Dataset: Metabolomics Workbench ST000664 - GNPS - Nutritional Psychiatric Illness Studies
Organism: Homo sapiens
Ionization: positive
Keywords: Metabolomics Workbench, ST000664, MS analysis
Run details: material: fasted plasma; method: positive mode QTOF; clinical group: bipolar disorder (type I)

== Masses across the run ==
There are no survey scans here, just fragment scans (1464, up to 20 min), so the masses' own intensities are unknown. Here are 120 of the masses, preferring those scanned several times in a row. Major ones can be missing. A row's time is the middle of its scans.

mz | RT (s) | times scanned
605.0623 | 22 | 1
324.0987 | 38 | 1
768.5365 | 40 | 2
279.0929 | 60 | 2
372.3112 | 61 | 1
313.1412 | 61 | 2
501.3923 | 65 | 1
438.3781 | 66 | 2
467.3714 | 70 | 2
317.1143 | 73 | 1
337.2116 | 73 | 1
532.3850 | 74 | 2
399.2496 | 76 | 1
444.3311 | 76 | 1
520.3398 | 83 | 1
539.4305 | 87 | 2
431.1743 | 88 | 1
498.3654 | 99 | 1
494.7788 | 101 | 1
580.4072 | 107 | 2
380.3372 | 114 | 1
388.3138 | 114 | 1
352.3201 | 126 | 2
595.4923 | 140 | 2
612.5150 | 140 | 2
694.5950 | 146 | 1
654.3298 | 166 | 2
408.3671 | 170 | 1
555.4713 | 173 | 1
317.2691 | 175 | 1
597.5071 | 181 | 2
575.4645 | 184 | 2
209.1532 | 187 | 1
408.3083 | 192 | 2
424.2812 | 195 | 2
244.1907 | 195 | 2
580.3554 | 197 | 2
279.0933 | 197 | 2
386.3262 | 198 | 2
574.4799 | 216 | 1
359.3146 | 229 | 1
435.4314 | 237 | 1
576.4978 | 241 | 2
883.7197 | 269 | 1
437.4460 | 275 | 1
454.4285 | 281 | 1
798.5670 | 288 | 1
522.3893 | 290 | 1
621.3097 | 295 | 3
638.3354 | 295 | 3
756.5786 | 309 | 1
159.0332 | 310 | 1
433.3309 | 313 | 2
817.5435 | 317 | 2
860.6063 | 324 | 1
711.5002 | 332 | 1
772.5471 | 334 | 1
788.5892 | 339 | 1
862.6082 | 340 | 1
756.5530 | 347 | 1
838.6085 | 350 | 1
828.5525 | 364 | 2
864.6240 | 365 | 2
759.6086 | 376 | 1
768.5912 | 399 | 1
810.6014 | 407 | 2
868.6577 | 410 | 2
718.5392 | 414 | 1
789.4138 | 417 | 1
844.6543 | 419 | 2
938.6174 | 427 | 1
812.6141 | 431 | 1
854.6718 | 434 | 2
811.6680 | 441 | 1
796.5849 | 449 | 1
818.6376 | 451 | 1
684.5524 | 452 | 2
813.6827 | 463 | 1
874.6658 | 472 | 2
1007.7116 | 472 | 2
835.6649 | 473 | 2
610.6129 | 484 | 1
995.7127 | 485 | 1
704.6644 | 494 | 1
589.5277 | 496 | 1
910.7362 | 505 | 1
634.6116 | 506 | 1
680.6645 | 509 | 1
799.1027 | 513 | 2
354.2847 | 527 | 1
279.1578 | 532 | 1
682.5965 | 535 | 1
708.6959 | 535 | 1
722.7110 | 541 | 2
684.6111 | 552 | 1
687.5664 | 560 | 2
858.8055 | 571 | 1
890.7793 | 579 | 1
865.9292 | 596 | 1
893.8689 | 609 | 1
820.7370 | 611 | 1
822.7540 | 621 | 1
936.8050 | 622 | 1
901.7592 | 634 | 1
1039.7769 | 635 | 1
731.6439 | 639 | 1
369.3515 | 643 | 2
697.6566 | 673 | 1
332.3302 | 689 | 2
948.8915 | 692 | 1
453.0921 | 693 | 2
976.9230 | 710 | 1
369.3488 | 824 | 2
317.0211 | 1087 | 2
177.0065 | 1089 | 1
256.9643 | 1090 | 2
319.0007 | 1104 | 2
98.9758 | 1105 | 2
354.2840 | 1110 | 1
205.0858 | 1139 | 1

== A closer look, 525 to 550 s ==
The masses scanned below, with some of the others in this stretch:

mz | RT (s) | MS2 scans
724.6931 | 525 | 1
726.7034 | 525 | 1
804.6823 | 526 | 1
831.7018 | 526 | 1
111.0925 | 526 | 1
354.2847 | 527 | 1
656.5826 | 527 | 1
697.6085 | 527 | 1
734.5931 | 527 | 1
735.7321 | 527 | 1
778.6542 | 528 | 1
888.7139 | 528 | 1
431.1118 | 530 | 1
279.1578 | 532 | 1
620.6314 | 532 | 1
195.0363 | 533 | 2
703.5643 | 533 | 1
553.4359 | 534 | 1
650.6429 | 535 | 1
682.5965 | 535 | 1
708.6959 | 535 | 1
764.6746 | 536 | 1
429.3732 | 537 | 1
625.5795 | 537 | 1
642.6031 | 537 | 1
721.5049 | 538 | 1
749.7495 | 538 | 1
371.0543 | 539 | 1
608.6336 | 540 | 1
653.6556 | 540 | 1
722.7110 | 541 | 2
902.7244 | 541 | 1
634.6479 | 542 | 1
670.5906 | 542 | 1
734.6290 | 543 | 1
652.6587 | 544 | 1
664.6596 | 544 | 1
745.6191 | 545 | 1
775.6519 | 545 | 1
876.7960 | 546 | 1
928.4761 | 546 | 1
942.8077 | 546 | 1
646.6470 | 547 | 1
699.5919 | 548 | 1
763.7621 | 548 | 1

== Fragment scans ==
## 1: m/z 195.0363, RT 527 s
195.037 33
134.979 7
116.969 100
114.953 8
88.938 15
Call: Likely inorganic or metal-containing ion. Estimated probability 0.80.

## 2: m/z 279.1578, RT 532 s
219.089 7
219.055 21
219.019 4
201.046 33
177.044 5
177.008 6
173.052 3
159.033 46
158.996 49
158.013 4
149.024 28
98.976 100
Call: Likely calcium adduct ion: CaC10H27N2O4+. Estimated probability 0.73.

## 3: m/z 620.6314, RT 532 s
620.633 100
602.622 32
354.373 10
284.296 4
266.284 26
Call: The ion is C41H82NO2+. Estimated probability 1.00.
Peak formulas, by exact mass:
620.633: C41H82NO2+ (precursor)
602.622: C41H80NO+
354.373: C23H48NO+
284.296: C18H38NO+
266.284: C18H36N+

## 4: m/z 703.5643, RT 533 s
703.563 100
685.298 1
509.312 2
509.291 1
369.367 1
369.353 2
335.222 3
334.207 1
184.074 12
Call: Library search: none. Ranked ion formulas (unconfirmed): C40H80O7P+ 0.39.

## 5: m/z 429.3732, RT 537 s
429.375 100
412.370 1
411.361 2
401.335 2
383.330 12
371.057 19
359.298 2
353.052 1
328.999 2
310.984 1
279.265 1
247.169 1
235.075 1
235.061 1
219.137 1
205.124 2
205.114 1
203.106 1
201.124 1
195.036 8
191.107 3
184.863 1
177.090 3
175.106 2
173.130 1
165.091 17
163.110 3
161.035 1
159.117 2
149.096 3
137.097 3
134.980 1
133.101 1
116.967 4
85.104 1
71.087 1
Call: Likely formula C29H48O2 ([M+H]+, ion C29H49O2+). This scan alone may not settle the call. Estimated probability 0.77.
Possible structures for C29H48O2 [M+H]+ (probability):
Cc1c(C)c2c(c(C)c1O)CCC(C)(C=CCC(C)CCCC(C)CCCC(C)C)O2: 23%
C=C(C)C(CCC(C)CCCC(C)C)CCC1(C)CCc2c(C)c(O)c(C)c(C)c2O1: 3%
other: 74%
Peak formulas, by exact mass:
429.375: C29H49O2+ (precursor)
411.361: C29H47O+
383.330: C27H43O+
359.298: C24H39O2+
247.169: C16H23O2+
219.137: C14H19O2+
205.124: C13H17O2+
203.106: C13H15O2+
191.107: C12H15O2+
177.090: C11H13O2+
165.091: C10H13O2+
159.117: C12H15+
149.096: C10H13O+
137.097: C9H13O+
133.101: C10H13+
71.087: C5H11+

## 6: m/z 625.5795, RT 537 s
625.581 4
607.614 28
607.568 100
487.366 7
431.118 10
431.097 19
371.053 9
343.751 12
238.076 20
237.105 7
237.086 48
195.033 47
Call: Tentative composition C39H77O5+.

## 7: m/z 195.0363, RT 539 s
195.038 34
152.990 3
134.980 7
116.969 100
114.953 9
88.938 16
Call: Likely inorganic or metal-containing ion. Estimated probability 0.80.

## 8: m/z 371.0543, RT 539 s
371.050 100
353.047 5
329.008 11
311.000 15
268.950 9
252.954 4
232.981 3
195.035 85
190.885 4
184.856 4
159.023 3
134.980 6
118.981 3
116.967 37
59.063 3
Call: Likely metal adduct ion. Estimated probability 0.78.

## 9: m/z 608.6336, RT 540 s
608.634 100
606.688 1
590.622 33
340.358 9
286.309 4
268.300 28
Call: Likely formula C40H81NO2 ([M+H]+, ion C40H82NO2+). Estimated probability 1.00.
Peak formulas, by exact mass:
608.634: C40H82NO2+ (precursor)
590.622: C40H80NO+
340.358: C22H46NO+
286.309: C18H40NO+
268.300: C18H38N+

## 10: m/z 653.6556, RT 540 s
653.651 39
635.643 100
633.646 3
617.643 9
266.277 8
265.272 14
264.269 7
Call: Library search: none. Ranked ion formulas (unconfirmed): C41H85N2O3+ 0.89. If right, neutral C41H84N2O3, [M+H]+. Under C41H85N2O3+: assigned product ions: 635.643 C41H83N2O2+, 264.269 C18H34N+.

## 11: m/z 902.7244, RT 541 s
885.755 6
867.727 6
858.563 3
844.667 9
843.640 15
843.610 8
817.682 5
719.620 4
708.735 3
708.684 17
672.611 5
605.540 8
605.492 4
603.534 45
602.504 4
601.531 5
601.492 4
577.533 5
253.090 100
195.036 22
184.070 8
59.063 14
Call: Tentative composition C58H96NO6+. This scan alone may not settle the call. Estimated probability 0.74.
Peak formulas, by exact mass:
603.534: C39H71O4+
601.531: C43H69O+
577.533: C41H69O+

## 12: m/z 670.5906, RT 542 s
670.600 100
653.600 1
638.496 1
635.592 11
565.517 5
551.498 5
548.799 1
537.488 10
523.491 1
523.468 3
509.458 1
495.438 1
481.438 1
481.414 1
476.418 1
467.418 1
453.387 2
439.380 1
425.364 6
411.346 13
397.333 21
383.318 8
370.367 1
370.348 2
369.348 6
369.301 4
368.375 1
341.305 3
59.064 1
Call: Tentative composition C40H80NO6+. Estimated probability 0.81.
Peak formulas, by exact mass:
670.600: C40H80NO6+ (precursor)
565.517: C36H69O4+
537.488: C34H65O4+
509.458: C32H61O4+
439.380: C27H51O4+
425.364: C26H49O4+
411.346: C25H47O4+
397.333: C24H45O4+
383.318: C23H43O4+
370.367: C23H48NO2+
369.301: C22H41O4+
341.305: C21H41O3+

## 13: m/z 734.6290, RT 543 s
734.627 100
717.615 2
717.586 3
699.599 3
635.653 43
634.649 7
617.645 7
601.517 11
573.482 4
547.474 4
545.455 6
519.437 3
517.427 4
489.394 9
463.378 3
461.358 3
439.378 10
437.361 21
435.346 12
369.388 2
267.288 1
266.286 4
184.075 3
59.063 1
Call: Level 3: TG 42:3 | C45H80O6 | [M+NH4]+.
Peak formulas, by exact mass:
734.627: C45H84NO6+ (precursor)
699.599: C45H79O5+
634.649: C42H84NO2+
601.517: C39H69O4+
547.474: C35H63O4+
545.455: C35H61O4+
517.427: C33H57O4+
489.394: C31H53O4+
463.378: C29H51O4+
439.378: C27H51O4+
437.361: C27H49O4+
435.346: C27H47O4+
266.286: C18H36N+

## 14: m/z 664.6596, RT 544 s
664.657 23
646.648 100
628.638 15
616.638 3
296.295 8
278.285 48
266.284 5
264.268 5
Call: The ion is C43H86NO3+. Estimated probability 1.00.
Peak formulas, by exact mass:
664.657: C43H86NO3+ (precursor)
646.648: C43H84NO2+
628.638: C43H82NO+
296.295: C19H38NO+
278.285: C19H36N+
266.284: C18H36N+
264.268: C18H34N+

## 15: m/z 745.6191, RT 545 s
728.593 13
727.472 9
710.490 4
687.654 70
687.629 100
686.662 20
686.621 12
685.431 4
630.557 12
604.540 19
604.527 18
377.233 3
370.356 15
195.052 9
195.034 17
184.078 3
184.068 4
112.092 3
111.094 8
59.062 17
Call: Tentative composition C42H86N2O6P+. This scan alone may not settle the call.

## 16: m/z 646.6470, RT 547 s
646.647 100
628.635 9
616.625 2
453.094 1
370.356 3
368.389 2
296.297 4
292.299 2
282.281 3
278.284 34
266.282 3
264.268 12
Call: The ion is C43H84NO2+. Estimated probability 0.99.
Peak formulas, by exact mass:
646.647: C43H84NO2+ (precursor)
628.635: C43H82NO+
368.389: C24H50NO+
296.297: C19H38NO+
292.299: C20H38N+
282.281: C18H36NO+
278.284: C19H36N+
264.268: C18H34N+

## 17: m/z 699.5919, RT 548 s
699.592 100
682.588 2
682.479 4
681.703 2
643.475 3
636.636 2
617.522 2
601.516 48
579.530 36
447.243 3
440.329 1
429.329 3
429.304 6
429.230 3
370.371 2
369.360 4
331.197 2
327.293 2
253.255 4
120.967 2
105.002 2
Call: Comes out with scan 13, and the two masses fit one molecule, C45H80O6, as [M+NH4]+ there and [M+H-H2O]+ here. From this scan alone: Likely inorganic or metal-containing ion. Estimated probability 0.80.

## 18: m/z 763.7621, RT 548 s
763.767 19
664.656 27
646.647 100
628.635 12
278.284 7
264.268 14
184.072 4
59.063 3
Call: Likely formula C49H95NO3 ([M+NH4]+, ion C49H99N2O3+). Estimated probability 0.75.
Peak formulas, by exact mass:
763.767: C49H99N2O3+ (precursor)
664.656: C43H86NO3+
646.647: C43H84NO2+
278.284: C19H36N+
264.268: C18H34N+

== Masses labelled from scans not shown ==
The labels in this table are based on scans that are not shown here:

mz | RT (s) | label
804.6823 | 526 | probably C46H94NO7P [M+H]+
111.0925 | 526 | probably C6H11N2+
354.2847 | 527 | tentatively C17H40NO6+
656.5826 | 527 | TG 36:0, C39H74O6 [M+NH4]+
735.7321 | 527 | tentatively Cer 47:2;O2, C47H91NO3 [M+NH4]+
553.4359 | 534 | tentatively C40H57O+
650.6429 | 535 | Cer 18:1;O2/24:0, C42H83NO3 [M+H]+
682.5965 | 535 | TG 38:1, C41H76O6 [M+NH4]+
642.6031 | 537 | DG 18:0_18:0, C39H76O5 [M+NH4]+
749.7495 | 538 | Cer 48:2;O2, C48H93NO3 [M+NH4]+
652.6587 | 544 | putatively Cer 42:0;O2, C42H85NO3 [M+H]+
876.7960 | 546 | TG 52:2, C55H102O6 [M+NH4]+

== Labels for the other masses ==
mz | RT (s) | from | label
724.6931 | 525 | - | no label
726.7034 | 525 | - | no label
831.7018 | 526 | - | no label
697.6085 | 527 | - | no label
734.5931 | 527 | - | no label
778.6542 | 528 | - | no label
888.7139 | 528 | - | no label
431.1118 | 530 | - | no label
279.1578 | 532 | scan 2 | probably a calcium adduct ion
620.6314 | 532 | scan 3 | C41H82NO2+
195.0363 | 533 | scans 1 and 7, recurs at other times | probably an inorganic or metal-containing ion (perhaps background, or a peak's tail)
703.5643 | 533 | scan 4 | no label
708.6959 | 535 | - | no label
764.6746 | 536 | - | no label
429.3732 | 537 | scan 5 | probably C29H48O2 [M+H]+
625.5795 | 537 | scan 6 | tentatively C39H77O5+
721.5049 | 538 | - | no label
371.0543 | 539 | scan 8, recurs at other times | probably a metal adduct ion (perhaps background, or a peak's tail)
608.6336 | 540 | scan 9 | probably C40H81NO2 [M+H]+
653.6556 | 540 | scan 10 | no label
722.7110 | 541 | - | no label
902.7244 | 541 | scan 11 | tentatively C58H96NO6+
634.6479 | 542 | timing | probably [M+H-H2O]+ of the molecule that gives 652.6587 (putatively Cer 42:0;O2)
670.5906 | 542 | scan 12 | tentatively C40H80NO6+
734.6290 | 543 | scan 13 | TG 42:3, C45H80O6 [M+NH4]+
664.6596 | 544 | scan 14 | C43H86NO3+
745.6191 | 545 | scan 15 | tentatively C42H86N2O6P+
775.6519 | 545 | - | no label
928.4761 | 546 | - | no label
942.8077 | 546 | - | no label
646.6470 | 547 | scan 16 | C43H84NO2+
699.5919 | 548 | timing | probably [M+H-H2O]+ of the molecule that gives 734.6290 (TG 42:3)
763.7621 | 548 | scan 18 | probably C49H95NO3 [M+NH4]+

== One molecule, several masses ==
- At 543 s, 2 masses probably come from one molecule, TG 42:3 (C45H80O6): 734.6290 [M+NH4]+ and 699.5919 [M+H-H2O]+.
- At 544 s, 2 masses probably come from one molecule, putatively Cer 42:0;O2 (C42H85NO3): 652.6587 [M+H]+ and 634.6479 [M+H-H2O]+.